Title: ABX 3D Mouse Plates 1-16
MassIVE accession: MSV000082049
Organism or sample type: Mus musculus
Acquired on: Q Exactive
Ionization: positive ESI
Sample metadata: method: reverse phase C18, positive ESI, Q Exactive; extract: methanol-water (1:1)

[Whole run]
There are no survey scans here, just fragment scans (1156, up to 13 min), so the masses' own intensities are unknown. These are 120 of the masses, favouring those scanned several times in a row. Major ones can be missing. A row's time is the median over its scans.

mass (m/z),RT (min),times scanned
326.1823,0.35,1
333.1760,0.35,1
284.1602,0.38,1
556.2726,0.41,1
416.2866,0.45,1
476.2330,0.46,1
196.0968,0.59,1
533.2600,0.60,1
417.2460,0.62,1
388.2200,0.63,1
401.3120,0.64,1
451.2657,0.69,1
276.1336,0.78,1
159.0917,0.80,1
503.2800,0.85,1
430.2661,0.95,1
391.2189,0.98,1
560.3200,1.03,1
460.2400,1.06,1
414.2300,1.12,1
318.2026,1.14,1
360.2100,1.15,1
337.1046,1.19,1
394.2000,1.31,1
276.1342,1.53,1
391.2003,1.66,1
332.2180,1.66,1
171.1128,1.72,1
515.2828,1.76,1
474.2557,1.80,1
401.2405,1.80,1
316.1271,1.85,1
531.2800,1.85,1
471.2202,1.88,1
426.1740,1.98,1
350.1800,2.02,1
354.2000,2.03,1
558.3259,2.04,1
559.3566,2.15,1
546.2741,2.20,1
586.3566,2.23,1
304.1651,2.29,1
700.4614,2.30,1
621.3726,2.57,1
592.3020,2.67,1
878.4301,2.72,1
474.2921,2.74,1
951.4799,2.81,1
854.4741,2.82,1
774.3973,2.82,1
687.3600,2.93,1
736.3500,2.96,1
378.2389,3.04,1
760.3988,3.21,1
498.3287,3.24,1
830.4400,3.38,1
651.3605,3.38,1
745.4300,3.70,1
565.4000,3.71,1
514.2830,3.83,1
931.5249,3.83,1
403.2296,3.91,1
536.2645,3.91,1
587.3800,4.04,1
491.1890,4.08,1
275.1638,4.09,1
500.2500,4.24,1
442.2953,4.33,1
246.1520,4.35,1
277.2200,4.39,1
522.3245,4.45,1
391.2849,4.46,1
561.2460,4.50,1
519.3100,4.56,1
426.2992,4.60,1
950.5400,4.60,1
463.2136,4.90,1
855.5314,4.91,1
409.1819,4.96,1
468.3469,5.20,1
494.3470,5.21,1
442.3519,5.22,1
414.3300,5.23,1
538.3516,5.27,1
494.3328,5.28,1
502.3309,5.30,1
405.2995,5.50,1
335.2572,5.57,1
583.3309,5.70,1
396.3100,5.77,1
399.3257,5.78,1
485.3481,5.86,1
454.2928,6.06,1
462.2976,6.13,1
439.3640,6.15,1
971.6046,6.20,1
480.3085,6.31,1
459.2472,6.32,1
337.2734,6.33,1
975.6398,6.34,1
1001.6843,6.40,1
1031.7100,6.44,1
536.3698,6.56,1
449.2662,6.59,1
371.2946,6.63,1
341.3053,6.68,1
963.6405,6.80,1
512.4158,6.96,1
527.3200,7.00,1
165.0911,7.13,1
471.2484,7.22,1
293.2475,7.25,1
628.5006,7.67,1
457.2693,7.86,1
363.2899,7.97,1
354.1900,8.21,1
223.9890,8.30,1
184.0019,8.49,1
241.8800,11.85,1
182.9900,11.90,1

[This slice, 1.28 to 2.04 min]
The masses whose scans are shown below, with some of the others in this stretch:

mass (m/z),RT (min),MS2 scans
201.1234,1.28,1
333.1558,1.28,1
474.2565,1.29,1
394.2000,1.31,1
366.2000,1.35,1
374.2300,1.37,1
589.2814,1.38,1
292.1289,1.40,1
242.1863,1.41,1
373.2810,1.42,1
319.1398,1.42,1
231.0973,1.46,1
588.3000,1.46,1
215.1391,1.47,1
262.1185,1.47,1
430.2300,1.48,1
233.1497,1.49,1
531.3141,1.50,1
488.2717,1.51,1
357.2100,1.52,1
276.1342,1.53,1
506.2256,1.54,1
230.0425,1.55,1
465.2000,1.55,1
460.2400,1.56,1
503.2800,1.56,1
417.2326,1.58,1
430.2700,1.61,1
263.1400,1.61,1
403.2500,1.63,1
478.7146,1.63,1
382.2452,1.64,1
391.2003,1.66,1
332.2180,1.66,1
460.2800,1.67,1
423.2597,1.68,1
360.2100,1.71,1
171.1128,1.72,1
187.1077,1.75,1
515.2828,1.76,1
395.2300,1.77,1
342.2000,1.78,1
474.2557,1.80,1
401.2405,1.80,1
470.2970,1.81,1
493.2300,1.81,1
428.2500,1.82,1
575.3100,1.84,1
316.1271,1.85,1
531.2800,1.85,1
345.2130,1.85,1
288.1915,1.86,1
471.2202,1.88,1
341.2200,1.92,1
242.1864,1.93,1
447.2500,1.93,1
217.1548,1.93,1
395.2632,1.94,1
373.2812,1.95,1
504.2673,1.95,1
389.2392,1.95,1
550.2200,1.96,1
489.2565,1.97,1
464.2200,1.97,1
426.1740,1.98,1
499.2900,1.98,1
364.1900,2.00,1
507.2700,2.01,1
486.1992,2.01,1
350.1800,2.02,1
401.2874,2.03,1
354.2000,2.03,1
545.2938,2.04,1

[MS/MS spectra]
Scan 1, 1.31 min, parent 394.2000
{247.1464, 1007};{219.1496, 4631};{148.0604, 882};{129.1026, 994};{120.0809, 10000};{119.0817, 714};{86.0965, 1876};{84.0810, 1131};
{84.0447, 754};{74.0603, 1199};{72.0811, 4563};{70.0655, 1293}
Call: By mass alone: 120.0809 C8H10N+, 119.0817 C4H11N2O2+, 86.0965 C5H12N+, 84.0810 C5H10N+, 84.0447 C4H6NO+, 74.0603 C3H8NO+, 72.0811 C4H10N+, 70.0655 C4H8N+. Formula candidates: C16H32N3O6S+, score 0.12.

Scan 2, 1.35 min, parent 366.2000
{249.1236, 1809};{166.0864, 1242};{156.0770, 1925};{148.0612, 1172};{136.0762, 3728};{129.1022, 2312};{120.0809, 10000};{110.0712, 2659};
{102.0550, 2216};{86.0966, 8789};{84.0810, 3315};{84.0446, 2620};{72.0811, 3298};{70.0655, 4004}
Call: Best ion formula, uncertain: C16H29N3NaO5+. This ion alone may not settle the call.
Peak formulas, by exact mass: 70.0655 C4H8N+ | 72.0811 C4H10N+ | 84.0446 C4H6NO+ | 84.0810 C5H10N+ | 86.0966 C5H12N+ | 102.0550 C4H8NO2+ | 110.0712 C5H8N3+ | 120.0809 C8H10N+ | 136.0762 C8H10NO+ | 148.0612 C5H10NO4+ | 156.0770 C6H10N3O2+ | 166.0864 C9H12NO2+ | 249.1236 C13H17N2O3+

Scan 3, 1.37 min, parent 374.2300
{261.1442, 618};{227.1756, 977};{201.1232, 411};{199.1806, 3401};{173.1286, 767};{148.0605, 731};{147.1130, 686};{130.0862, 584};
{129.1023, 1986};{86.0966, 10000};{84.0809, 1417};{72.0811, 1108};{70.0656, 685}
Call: [M+H]+ of C17H31N3O6; a weak lead is Ile-Ile-Glu, CCC(C)C(N)C(=O)NC(C(=O)NC(CCC(=O)O)C(=O)O)C(C)CC or something close to it.
Peak formulas, by exact mass: 70.0656 C4H8N+ | 72.0811 C4H10N+ | 84.0809 C5H10N+ | 86.0966 C5H12N+ | 130.0862 C6H12NO2+ | 147.1130 C6H15N2O2+ | 148.0605 C5H10NO4+ | 173.1286 C8H17N2O2+ | 199.1806 C11H23N2O+ loss of C6H9NO5 | 201.1232 C9H17N2O3+ loss of C8H15NO3 | 227.1756 C12H23N2O2+ loss of C5H9NO4 | 261.1442 C11H21N2O5+ loss of C6H11NO
Possible structures for C17H31N3O6 [M+H]+ (probability): 0.16 Ile-Ile-Glu, CCC(C)C(N)C(=O)NC(C(=O)NC(CCC(=O)O)C(=O)O)C(C)CC | 0.10 Leu-Leu-Glu, CC(C)CC(N)C(=O)NC(CC(C)C)C(=O)NC(CCC(=O)O)C(=O)O | 0.07 Ile-Leu-Glu, CCC(C)C(N)C(=O)NC(CC(C)C)C(=O)NC(CCC(=O)O)C(=O)O | 0.05 Leu-Ile-Glu, CCC(C)C(NC(=O)C(N)CC(C)C)C(=O)NC(CCC(=O)O)C(=O)O | 0.62 not listed

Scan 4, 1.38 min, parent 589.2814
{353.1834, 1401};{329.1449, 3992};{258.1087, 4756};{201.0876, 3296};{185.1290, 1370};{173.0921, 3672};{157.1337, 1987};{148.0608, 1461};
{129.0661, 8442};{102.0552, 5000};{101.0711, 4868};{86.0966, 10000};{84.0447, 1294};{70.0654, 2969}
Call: C24H41N6O11+; most likely C24H40N6O11 as [M+H]+. No structure assigned. Likely class: Carboxylic acids and derivatives.
Peak formulas, by exact mass: 70.0654 C4H8N+ | 84.0447 C4H6NO+ | 86.0966 C5H12N+ | 101.0711 C4H9N2O+ | 102.0552 C4H8NO2+ | 129.0661 C5H9N2O2+ | 148.0608 C5H10NO4+ | 157.1337 C8H17N2O+ | 173.0921 C7H13N2O3+ | 185.1290 C9H17N2O2+ | 258.1087 C10H16N3O5+

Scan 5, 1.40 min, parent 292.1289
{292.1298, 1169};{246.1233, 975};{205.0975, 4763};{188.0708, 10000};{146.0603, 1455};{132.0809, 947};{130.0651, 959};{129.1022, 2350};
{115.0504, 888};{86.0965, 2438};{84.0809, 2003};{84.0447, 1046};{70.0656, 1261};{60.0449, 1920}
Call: [M+H]+ of C14H17N3O4; probably NC(CO)C(=O)NC(Cc1c[nH]c2ccccc12)C(=O)O or a near isomer. Likely class: Carboxylic acids and derivatives.
Peak formulas, by exact mass: 60.0449 C2H6NO+ | 70.0656 C4H8N+ | 84.0447 C4H6NO+ | 84.0809 C5H10N+ | 86.0965 C5H12N+ | 115.0504 C4H7N2O2+ loss of C10H11NO2 | 130.0651 C9H8N+ loss of C5H10N2O4 | 132.0809 C9H10N+ loss of C5H8N2O4 | 146.0603 C9H8NO+ loss of C5H10N2O3 | 188.0708 C11H10NO2+ loss of C3H8N2O2 | 205.0975 C11H13N2O2+ loss of C3H5NO2 | 246.1233 C13H16N3O2+ loss of CH2O2 | 292.1298 C14H18N3O4+ precursor

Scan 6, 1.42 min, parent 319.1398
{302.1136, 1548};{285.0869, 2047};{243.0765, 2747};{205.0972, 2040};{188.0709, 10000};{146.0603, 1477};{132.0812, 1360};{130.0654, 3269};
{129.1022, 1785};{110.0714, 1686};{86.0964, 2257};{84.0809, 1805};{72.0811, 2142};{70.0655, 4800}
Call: [M+H]+ of C15H18N4O4; probably Asn-Trp, NC(=O)CC(N)C(=O)NC(Cc1c[nH]c2ccccc12)C(=O)O or a near isomer. Likely class: Carboxylic acids and derivatives.
Peak formulas, by exact mass: 70.0655 C4H8N+ | 72.0811 C4H10N+ | 84.0809 C5H10N+ | 86.0964 C5H12N+ | 110.0714 C5H8N3+ | 130.0654 C9H8N+ loss of C6H11N3O4 | 132.0812 C9H10N+ loss of C6H9N3O4 | 146.0603 C9H8NO+ loss of C6H11N3O3 | 188.0709 C11H10NO2+ loss of C4H9N3O2 | 205.0972 C11H13N2O2+ loss of C4H6N2O2 | 243.0765 C13H11N2O3+ loss of C2H8N2O | 302.1136 C15H16N3O4+ loss of NH3

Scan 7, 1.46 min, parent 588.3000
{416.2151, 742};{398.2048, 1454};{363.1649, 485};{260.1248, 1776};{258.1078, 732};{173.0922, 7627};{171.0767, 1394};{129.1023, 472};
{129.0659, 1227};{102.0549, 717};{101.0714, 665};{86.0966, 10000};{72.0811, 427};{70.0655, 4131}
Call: By mass alone: 173.0922 C7H13N2O3+, 171.0767 C7H11N2O3+, 129.0659 C5H9N2O2+, 102.0549 C4H8NO2+, 101.0714 C4H9N2O+, 86.0966 C5H12N+, 70.0655 C4H8N+.

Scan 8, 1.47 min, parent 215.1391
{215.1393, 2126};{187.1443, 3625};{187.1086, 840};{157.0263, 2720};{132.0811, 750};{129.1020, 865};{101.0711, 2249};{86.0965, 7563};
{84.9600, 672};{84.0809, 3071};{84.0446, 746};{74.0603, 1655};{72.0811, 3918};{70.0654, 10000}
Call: C10H19N2O3+; most likely C10H18N2O3 as [M+H]+. No structure assigned.
Peak formulas, by exact mass: 70.0654 C4H8N+ loss of C6H11NO3 | 72.0811 C4H10N+ loss of C6H9NO3 | 74.0603 C3H8NO+ loss of C7H11NO2 | 84.0446 C4H6NO+ loss of C6H13NO2 | 84.0809 C5H10N+ loss of C5H9NO3 | 86.0965 C5H12N+ loss of C5H7NO3 | 101.0711 C4H9N2O+ loss of C6H10O2 | 132.0811 C9H10N+ | 187.1086 C8H15N2O3+ loss of C2H4 | 187.1443 C9H19N2O2+ loss of CO | 215.1393 C10H19N2O3+ precursor
Possible structures for C10H18N2O3 [M+H]+ (probability): 0.12 CC(C)CC1NC(=O)C(C(C)O)NC1=O | 0.05 3-butan-2-yl-6-(1-hydroxyethyl)piperazine-2,5-dione, CCC(C)C1NC(=O)C(C(C)O)NC1=O (in silico) | 0.83 not listed

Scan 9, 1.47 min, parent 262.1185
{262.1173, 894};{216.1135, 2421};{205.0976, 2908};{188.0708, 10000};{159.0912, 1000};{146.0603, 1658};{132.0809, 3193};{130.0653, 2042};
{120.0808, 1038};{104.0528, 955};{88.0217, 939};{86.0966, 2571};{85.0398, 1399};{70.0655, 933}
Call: [M+H]+ of C13H15N3O3; probably Glycyl-tryptophan, NCC(=O)NC(Cc1c[nH]c2ccccc12)C(=O)O or a near isomer. Likely class: Carboxylic acids and derivatives.
Peak formulas, by exact mass: 70.0655 C4H8N+ loss of C9H8N2O3 | 85.0398 C3H5N2O+ loss of C10H11NO2 | 86.0966 C5H12N+ loss of C8H4N2O3 | 120.0808 C8H10N+ loss of C5H6N2O3 | 130.0653 C9H8N+ loss of C4H8N2O3 | 132.0809 C9H10N+ loss of C4H6N2O3 | 146.0603 C9H8NO+ loss of C4H8N2O2 | 159.0912 C10H11N2+ loss of C3H5NO3 | 188.0708 C11H10NO2+ loss of C2H6N2O | 205.0976 C11H13N2O2+ loss of C2H3NO | 216.1135 C12H14N3O+ loss of CH2O2 | 262.1173 C13H16N3O3+ precursor

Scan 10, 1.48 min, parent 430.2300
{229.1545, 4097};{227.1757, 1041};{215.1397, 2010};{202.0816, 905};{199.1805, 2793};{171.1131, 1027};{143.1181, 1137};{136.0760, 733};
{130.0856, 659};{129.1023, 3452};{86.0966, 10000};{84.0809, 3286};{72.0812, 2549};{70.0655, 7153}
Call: C18H32N5O7+; most likely C18H31N5O7 as [M+H]+. No structure assigned. A better scan would help confirm this.
Peak formulas, by exact mass: 70.0655 C4H8N+ | 72.0812 C4H10N+ | 84.0809 C5H10N+ | 86.0966 C5H12N+ | 130.0856 C6H12NO2+ | 136.0760 C8H10NO+ | 143.1181 C7H15N2O+ | 171.1131 C8H15N2O2+ | 199.1805 C11H23N2O+ | 202.0816 C7H12N3O4+ | 215.1397 C10H19N2O3+ | 227.1757 C12H23N2O2+ | 229.1545 C11H21N2O3+

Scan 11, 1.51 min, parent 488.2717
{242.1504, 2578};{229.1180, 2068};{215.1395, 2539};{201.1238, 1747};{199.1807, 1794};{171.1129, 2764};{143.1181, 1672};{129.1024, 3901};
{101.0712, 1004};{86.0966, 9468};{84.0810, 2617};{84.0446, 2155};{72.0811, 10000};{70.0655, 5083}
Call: Best ion formula, uncertain: C21H38N5O8+.
Peak formulas, by exact mass: 70.0655 C4H8N+ | 72.0811 C4H10N+ | 84.0446 C4H6NO+ | 84.0810 C5H10N+ | 86.0966 C5H12N+ | 101.0712 C4H9N2O+ | 143.1181 C7H15N2O+ | 171.1129 C8H15N2O2+ | 199.1807 C11H23N2O+ | 201.1238 C9H17N2O3+ | 215.1395 C10H19N2O3+ | 229.1180 C10H17N2O4+ | 242.1504 C11H20N3O3+

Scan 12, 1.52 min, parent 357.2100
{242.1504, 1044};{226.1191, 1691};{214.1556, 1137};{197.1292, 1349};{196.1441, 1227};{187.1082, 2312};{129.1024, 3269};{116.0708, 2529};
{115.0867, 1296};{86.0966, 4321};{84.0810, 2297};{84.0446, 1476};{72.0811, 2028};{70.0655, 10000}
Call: By mass alone: 116.0708 C5H10NO2+, 115.0867 C5H11N2O+, 86.0966 C5H12N+, 84.0810 C5H10N+, 84.0446 C4H6NO+, 72.0811 C4H10N+, 70.0655 C4H8N+.

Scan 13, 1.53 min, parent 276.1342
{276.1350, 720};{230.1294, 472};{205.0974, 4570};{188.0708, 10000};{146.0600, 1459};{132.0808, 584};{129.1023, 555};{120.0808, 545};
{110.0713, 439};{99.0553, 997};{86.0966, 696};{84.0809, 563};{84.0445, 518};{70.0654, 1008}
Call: [M+H]+ of C14H17N3O3; probably Alanyl-tryptophan, CC(N)C(=O)NC(Cc1c[nH]c2ccccc12)C(=O)O or a near isomer. Likely class: Carboxylic acids and derivatives.
Peak formulas, by exact mass: 70.0654 C4H8N+ | 84.0445 C4H6NO+ loss of C10H12N2O2 | 84.0809 C5H10N+ loss of C9H8N2O3 | 86.0966 C5H12N+ loss of C9H6N2O3 | 99.0553 C4H7N2O+ loss of C10H11NO2 | 110.0713 C5H8N3+ loss of C9H10O3 | 120.0808 C8H10N+ loss of C6H8N2O3 | 132.0808 C9H10N+ loss of C5H8N2O3 | 146.0600 C9H8NO+ loss of C5H10N2O2 | 188.0708 C11H10NO2+ loss of C3H8N2O | 205.0974 C11H13N2O2+ loss of C3H5NO | 230.1294 C13H16N3O+ loss of CH2O2 | 276.1350 C14H18N3O3+ precursor

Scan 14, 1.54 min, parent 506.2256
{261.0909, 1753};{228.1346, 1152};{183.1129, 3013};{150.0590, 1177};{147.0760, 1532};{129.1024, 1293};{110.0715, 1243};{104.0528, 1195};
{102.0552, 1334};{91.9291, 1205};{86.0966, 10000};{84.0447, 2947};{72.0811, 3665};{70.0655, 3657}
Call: Best ion formula, uncertain: C20H36N5O8S+. This ion alone may not settle the call.
Peak formulas, by exact mass: 70.0655 C4H8N+ | 72.0811 C4H10N+ | 84.0447 C4H6NO+ | 86.0966 C5H12N+ | 102.0552 C4H8NO2+ | 104.0528 C4H10NS+ | 110.0715 C5H8N3+ | 147.0760 C5H11N2O3+ | 150.0590 C5H12NO2S+ | 183.1129 C9H15N2O2+ | 228.1346 C10H18N3O3+

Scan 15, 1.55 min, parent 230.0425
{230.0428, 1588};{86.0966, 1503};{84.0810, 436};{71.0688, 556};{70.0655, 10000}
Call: Likely iron adduct ion: FeC9H18OS+. A better scan would help confirm this.

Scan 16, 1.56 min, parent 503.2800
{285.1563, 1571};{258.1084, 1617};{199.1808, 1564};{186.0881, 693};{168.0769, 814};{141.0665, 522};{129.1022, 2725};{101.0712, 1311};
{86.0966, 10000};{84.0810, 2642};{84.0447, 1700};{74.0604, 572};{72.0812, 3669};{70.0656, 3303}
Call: By mass alone: 168.0769 C7H10N3O2+, 141.0665 C6H9N2O2+, 101.0712 C4H9N2O+, 86.0966 C5H12N+, 84.0810 C5H10N+, 84.0447 C4H6NO+, 74.0604 C3H8NO+, 72.0812 C4H10N+, 70.0656 C4H8N+.

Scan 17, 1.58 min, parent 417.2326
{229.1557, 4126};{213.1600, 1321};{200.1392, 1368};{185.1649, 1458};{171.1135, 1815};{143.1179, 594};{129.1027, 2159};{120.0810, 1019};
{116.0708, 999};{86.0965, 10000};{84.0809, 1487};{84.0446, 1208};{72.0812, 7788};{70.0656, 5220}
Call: C18H33N4O7+; most likely C18H32N4O7 as [M+H]+. No structure assigned. A better scan would help confirm this.
Peak formulas, by exact mass: 70.0656 C4H8N+ | 72.0812 C4H10N+ | 84.0446 C4H6NO+ | 84.0809 C5H10N+ | 86.0965 C5H12N+ | 116.0708 C5H10NO2+ | 120.0810 C8H10N+ | 143.1179 C7H15N2O+ | 171.1135 C8H15N2O2+ | 185.1649 C10H21N2O+ | 200.1392 C9H18N3O2+ | 213.1600 C11H21N2O2+ | 229.1557 C11H21N2O3+ loss of C7H12N2O4

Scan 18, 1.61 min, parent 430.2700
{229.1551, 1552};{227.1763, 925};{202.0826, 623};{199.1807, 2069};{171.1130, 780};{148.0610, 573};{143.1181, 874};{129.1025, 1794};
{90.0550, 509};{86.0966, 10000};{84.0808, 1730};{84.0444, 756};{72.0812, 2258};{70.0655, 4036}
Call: Formula candidates: C24H36N3O4+, score 0.62. The first would be C24H35N3O4 as [M+H]+. Under C24H36N3O4+: fragment formulas: 229.1551 C11H21N2O3+, 227.1763 C12H23N2O2+, 202.0826 C7H12N3O4+, 199.1807 C11H23N2O+, 171.1130 C8H15N2O2+, 148.0610 C5H10NO4+, 143.1181 C7H15N2O+, 90.0550 C3H8NO2+, 86.0966 C5H12N+, 84.0808 C5H10N+, 84.0444 C4H6NO+, 72.0812 C4H10N+, 70.0655 C4H8N+.

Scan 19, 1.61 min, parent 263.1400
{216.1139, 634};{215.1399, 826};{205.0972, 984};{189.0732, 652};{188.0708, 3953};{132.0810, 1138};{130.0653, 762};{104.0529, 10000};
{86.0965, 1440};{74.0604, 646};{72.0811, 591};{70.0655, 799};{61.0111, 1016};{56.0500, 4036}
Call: Best ion formula, uncertain: C14H19N2O3+. A better scan would help confirm this. Much of the strong signal is not assigned to this ion.

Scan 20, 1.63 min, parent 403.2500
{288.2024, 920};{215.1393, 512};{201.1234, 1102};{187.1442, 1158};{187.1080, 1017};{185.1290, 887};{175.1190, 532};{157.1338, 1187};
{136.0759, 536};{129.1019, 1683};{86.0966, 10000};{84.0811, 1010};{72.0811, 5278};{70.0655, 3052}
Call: By mass alone: 157.1338 C8H17N2O+, 136.0759 C8H10NO+, 86.0966 C5H12N+, 84.0811 C5H10N+, 72.0811 C4H10N+, 70.0655 C4H8N+.

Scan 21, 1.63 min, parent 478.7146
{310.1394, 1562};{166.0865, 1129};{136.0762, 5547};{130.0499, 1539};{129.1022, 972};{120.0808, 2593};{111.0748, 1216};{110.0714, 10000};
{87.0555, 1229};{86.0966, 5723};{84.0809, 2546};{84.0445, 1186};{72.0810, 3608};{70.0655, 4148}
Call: By mass alone: 136.0762 C8H10NO+, 130.0499 C5H8NO3+, 120.0808 C8H10N+, 110.0714 C5H8N3+, 87.0555 C3H7N2O+, 86.0966 C5H12N+, 84.0809 C5H10N+, 84.0445 C4H6NO+, 72.0810 C4H10N+, 70.0655 C4H8N+.

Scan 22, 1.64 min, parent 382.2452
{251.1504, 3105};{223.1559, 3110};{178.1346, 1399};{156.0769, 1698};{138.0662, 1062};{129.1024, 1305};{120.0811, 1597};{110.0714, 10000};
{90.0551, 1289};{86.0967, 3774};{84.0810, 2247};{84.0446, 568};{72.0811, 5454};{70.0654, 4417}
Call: [M+H]+ of C18H31N5O4; a weak lead is CCC(C)C(NC(=O)C(Cc1cnc[nH]1)NC(=O)C(N)CC(C)C)C(=O)O or something close to it. Likely class: Polypeptides.
Peak formulas, by exact mass: 70.0654 C4H8N+ | 72.0811 C4H10N+ | 84.0446 C4H6NO+ | 84.0810 C5H10N+ | 86.0967 C5H12N+ | 90.0551 C3H8NO2+ | 110.0714 C5H8N3+ | 120.0811 C8H10N+ | 138.0662 C6H8N3O+ | 156.0769 C6H10N3O2+ | 178.1346 C10H16N3+ | 223.1559 C11H19N4O+ loss of C7H13NO3 | 251.1504 C12H19N4O2+ loss of C6H13NO2

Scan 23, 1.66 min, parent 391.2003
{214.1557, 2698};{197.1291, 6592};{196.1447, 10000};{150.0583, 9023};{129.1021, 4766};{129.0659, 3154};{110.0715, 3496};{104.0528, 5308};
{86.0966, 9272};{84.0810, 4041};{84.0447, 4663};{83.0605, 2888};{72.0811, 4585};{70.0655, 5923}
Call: [M+H]+ of C16H30N4O5S; a weak lead is Gln-Leu-Met, CSCCC(NC(=O)C(CC(C)C)NC(=O)C(N)CCC(N)=O)C(=O)O or something close to it. Likely class: Polypeptides.
Peak formulas, by exact mass: 70.0655 C4H8N+ | 72.0811 C4H10N+ | 83.0605 C4H7N2+ | 84.0447 C4H6NO+ | 84.0810 C5H10N+ | 86.0966 C5H12N+ | 104.0528 C4H10NS+ | 110.0715 C5H8N3+ | 129.0659 C5H9N2O2+ | 150.0583 C5H12NO2S+ | 196.1447 C10H18N3O+ loss of C6H13NO4S | 197.1291 C10H17N2O2+ loss of C6H14N2O3S | 214.1557 C10H20N3O2+ loss of C6H11NO3S
Possible structures for C16H30N4O5S [M+H]+ (probability): 0.18 Gln-Leu-Met, CSCCC(NC(=O)C(CC(C)C)NC(=O)C(N)CCC(N)=O)C(=O)O | 0.14 Gln-Ile-Met, CCC(C)C(NC(=O)C(N)CCC(N)=O)C(=O)NC(CCSC)C(=O)O | 0.68 not listed

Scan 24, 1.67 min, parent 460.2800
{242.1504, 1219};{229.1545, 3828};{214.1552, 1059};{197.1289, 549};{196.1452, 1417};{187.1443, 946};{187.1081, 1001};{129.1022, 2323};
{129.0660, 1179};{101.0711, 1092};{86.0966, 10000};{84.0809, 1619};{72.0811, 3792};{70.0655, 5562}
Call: Formula candidates: C25H38N3O5+, score 0.54. The first would be C25H37N3O5 as [M+H]+. Under C25H38N3O5+: fragment formulas: 242.1504 C11H20N3O3+, 229.1545 C11H21N2O3+, 214.1552 C10H20N3O2+, 197.1289 C10H17N2O2+, 196.1452 C10H18N3O+, 187.1443 C9H19N2O2+, 187.1081 C8H15N2O3+, 129.0660 C5H9N2O2+, 101.0711 C4H9N2O+, 86.0966 C5H12N+, 84.0809 C5H10N+, 72.0811 C4H10N+, 70.0655 C4H8N+.

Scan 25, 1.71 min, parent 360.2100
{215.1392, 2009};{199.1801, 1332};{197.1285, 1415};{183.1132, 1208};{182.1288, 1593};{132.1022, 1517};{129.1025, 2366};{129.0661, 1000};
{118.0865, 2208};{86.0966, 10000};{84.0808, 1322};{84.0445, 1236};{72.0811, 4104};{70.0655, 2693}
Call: By mass alone: 132.1022 C6H14NO2+, 129.0661 C5H9N2O2+, 118.0865 C5H12NO2+, 86.0966 C5H12N+, 84.0808 C5H10N+, 84.0445 C4H6NO+, 72.0811 C4H10N+, 70.0655 C4H8N+. Formula candidates: C20H30N3OS+, score 0.09.

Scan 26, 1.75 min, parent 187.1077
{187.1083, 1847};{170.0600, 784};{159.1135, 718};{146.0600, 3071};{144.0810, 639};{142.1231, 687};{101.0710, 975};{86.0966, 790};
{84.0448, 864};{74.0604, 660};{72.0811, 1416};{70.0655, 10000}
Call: [M+H]+ of C8H14N2O3; a weak lead is H-pro-ala-oh, CC(NC(=O)C1CCCN1)C(=O)O or something close to it. Likely class: Carboxylic acids and derivatives.
Peak formulas, by exact mass: 70.0655 C4H8N+ loss of C4H7NO3 | 72.0811 C4H10N+ loss of C4H5NO3 | 74.0604 C3H8NO+ loss of C5H7NO2 | 84.0448 C4H6NO+ loss of C4H9NO2 | 86.0966 C5H12N+ loss of C3H3NO3 | 101.0710 C4H9N2O+ loss of C4H6O2 | 159.1135 C7H15N2O2+ loss of CO | 187.1083 C8H15N2O3+ precursor

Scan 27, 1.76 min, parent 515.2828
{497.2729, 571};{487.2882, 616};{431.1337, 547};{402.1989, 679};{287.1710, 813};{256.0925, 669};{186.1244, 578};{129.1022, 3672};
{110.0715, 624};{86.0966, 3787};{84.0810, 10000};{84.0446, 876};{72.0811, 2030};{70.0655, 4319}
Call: By mass alone: 110.0715 C5H8N3+, 86.0966 C5H12N+, 84.0810 C5H10N+, 84.0446 C4H6NO+, 72.0811 C4H10N+, 70.0655 C4H8N+. Formula candidates: C22H39N6O8+, score 0.24.

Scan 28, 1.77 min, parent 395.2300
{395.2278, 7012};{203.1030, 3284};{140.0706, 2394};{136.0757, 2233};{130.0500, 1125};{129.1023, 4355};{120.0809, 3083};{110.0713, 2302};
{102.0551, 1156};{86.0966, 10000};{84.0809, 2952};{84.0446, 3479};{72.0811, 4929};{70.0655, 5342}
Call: By mass alone: 140.0706 C7H10NO2+, 136.0757 C8H10NO+, 130.0500 C5H8NO3+, 120.0809 C8H10N+, 110.0713 C5H8N3+, 102.0551 C4H8NO2+, 86.0966 C5H12N+, 84.0809 C5H10N+, 84.0446 C4H6NO+, 72.0811 C4H10N+, 70.0655 C4H8N+.

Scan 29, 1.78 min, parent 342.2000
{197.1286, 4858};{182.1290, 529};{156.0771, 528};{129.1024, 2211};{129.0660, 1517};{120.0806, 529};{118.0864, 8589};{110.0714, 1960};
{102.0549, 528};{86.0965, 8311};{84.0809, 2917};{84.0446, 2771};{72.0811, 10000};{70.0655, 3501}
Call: Best ion formula, uncertain: C14H29N3NaO5+. This ion alone may not settle the call.
Peak formulas, by exact mass: 70.0655 C4H8N+ | 72.0811 C4H10N+ | 84.0446 C4H6NO+ | 84.0809 C5H10N+ | 86.0965 C5H12N+ | 102.0549 C4H8NO2+ | 110.0714 C5H8N3+ | 118.0864 C5H12NO2+ | 120.0806 C8H10N+ | 129.0660 C5H9N2O2+ | 156.0771 C6H10N3O2+ | 182.1290 C9H16N3O+ | 197.1286 C10H17N2O2+

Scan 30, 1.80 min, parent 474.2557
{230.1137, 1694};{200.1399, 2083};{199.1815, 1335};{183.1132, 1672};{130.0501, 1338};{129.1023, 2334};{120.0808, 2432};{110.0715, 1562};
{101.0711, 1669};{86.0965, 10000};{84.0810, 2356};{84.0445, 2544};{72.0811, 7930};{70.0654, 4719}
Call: C20H36N5O8+; most likely C20H35N5O8 as [M+H]+. No structure assigned.
Peak formulas, by exact mass: 70.0654 C4H8N+ | 72.0811 C4H10N+ | 84.0445 C4H6NO+ | 84.0810 C5H10N+ | 86.0965 C5H12N+ | 101.0711 C4H9N2O+ | 110.0715 C5H8N3+ | 120.0808 C8H10N+ | 130.0501 C5H8NO3+ | 183.1132 C9H15N2O2+ | 199.1815 C11H23N2O+ | 200.1399 C9H18N3O2+ | 230.1137 C9H16N3O4+

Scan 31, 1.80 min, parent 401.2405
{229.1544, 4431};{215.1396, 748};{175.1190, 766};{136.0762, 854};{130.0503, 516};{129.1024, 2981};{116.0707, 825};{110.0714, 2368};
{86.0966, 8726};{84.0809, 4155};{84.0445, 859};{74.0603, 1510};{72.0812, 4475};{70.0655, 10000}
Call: C18H33N4O6+; most likely C18H32N4O6 as [M+H]+. No structure assigned.
Peak formulas, by exact mass: 70.0655 C4H8N+ | 72.0812 C4H10N+ | 74.0603 C3H8NO+ | 84.0445 C4H6NO+ | 84.0809 C5H10N+ | 86.0966 C5H12N+ | 110.0714 C5H8N3+ | 116.0707 C5H10NO2+ | 130.0503 C5H8NO3+ | 136.0762 C8H10NO+ | 175.1190 C6H15N4O2+ | 215.1396 C10H19N2O3+ loss of C8H14N2O3 | 229.1544 C11H21N2O3+ loss of C7H12N2O3

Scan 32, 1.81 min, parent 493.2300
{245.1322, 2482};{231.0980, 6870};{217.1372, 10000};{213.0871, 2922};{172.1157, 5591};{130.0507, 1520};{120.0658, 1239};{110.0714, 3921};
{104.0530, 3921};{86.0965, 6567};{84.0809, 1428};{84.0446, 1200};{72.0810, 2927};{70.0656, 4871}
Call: By mass alone: 130.0507 C5H8NO3+, 120.0658 C4H10NO3+, 110.0714 C5H8N3+, 86.0965 C5H12N+, 84.0809 C5H10N+, 84.0446 C4H6NO+, 72.0810 C4H10N+, 70.0656 C4H8N+. Formula candidates: C24H37N4O3S2+, score 0.08.

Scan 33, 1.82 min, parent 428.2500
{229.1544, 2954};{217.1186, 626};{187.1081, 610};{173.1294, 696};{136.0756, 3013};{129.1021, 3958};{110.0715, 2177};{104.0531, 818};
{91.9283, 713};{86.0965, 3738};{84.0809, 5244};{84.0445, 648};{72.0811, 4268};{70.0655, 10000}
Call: Best ion formula, uncertain: C19H34N5O6+. This ion alone may not settle the call.
Peak formulas, by exact mass: 70.0655 C4H8N+ | 72.0811 C4H10N+ | 84.0445 C4H6NO+ | 84.0809 C5H10N+ | 86.0965 C5H12N+ | 110.0715 C5H8N3+ | 136.0756 C8H10NO+ | 173.1294 C8H17N2O2+ | 187.1081 C8H15N2O3+ | 217.1186 C9H17N2O4+ | 229.1544 C11H21N2O3+ loss of C8H13N3O3

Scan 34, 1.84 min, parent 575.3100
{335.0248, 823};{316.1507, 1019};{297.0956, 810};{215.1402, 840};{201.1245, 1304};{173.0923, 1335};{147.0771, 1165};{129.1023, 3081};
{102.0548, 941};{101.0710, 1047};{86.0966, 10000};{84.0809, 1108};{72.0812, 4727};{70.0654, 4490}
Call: By mass alone: 173.0923 C7H13N2O3+, 147.0771 C5H11N2O3+, 102.0548 C4H8NO2+, 101.0710 C4H9N2O+, 86.0966 C5H12N+, 84.0809 C5H10N+, 72.0812 C4H10N+, 70.0654 C4H8N+.

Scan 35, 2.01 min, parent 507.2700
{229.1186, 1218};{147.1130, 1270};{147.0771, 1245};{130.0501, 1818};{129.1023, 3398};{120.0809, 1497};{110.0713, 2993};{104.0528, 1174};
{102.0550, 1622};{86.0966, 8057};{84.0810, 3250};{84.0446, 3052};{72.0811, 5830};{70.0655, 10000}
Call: By mass alone: 147.1130 C6H15N2O2+, 147.0771 C5H11N2O3+, 130.0501 C5H8NO3+, 120.0809 C8H10N+, 110.0713 C5H8N3+, 102.0550 C4H8NO2+, 86.0966 C5H12N+, 84.0810 C5H10N+, 84.0446 C4H6NO+, 72.0811 C4H10N+, 70.0655 C4H8N+.

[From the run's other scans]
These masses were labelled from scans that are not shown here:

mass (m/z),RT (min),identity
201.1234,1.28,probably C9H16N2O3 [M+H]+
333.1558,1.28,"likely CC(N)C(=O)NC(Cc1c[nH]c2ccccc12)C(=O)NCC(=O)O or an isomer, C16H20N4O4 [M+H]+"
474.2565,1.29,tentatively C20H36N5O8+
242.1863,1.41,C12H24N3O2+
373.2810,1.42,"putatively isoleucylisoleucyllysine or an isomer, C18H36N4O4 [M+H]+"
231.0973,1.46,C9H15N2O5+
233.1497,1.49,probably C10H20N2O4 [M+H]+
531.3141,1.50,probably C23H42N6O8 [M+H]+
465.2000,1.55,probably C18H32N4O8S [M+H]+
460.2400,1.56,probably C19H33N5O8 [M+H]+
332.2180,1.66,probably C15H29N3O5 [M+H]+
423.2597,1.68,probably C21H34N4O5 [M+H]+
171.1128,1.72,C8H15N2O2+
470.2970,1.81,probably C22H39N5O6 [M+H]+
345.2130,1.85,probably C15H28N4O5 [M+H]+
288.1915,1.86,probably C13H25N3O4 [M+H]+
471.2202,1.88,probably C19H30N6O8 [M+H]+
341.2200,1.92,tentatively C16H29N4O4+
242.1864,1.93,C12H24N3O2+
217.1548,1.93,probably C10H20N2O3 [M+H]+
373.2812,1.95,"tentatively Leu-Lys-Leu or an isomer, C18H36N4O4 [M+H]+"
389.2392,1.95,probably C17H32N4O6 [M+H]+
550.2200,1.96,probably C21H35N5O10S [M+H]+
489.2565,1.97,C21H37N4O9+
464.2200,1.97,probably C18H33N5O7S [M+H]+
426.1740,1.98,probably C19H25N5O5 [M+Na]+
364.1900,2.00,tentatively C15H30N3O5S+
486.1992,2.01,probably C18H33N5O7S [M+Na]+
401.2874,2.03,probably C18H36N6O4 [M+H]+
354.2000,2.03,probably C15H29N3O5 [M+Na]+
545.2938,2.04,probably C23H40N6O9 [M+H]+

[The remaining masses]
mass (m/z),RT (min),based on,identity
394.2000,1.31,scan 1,no label
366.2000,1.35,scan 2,tentatively C16H29N3NaO5+
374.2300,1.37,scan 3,"tentatively Ile-Ile-Glu or an isomer, C17H31N3O6 [M+H]+"
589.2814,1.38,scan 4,probably C24H40N6O11 [M+H]+
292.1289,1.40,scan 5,"likely NC(CO)C(=O)NC(Cc1c[nH]c2ccccc12)C(=O)O or an isomer, C14H17N3O4 [M+H]+"
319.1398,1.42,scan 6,"likely Asn-Trp or an isomer, C15H18N4O4 [M+H]+"
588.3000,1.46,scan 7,no label
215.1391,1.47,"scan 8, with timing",probably [M+H-H2O]+ of the molecule that gives 233.1497 (C10H20N2O4)
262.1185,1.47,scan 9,"likely Glycyl-tryptophan or an isomer, C13H15N3O3 [M+H]+"
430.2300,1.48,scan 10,probably C18H31N5O7 [M+H]+
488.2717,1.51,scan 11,tentatively C21H38N5O8+
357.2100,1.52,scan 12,no label
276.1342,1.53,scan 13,"likely Alanyl-tryptophan or an isomer, C14H17N3O3 [M+H]+"
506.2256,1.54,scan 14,tentatively C20H36N5O8S+
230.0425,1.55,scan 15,probably an iron adduct ion
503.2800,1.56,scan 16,no label
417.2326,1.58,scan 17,probably C18H32N4O7 [M+H]+
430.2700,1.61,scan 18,no label
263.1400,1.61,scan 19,tentatively C14H19N2O3+ (the spectrum may be mixed)
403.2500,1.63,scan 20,no label
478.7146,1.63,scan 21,no label
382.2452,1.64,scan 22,"tentatively CCC(C)C(NC(=O)C(Cc1cnc[nH]1)NC(=O)C(N)CC(C)C)C(=O)O or an isomer, C18H31N5O4 [M+H]+"
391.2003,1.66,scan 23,"tentatively Gln-Leu-Met or an isomer, C16H30N4O5S [M+H]+"
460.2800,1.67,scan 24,no label
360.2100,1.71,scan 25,no label
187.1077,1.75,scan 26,"tentatively H-pro-ala-oh or an isomer, C8H14N2O3 [M+H]+"
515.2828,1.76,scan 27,no label
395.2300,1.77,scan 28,no label
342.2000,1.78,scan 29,tentatively C14H29N3NaO5+
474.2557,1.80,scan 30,probably C20H35N5O8 [M+H]+
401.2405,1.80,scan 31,probably C18H32N4O6 [M+H]+
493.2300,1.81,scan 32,no label
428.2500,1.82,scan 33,tentatively C19H34N5O6+
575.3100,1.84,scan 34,no label
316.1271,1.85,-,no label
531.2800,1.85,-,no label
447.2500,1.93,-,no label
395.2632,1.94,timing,probably [M+Na]+ of the molecule that gives 373.2812 (tentatively Leu-Lys-Leu or an isomer)
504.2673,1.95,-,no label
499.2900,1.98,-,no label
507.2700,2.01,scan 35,no label
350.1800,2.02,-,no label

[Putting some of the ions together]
- At 1.49 min, 2 masses probably come from one molecule, C10H20N2O4: 233.1497 [M+H]+ and 215.1391 [M+H-H2O]+.
- At 1.95 min, 2 masses probably come from one molecule, tentatively Leu-Lys-Leu or an isomer (C18H36N4O4): 373.2812 [M+H]+ and 395.2632 [M+Na]+.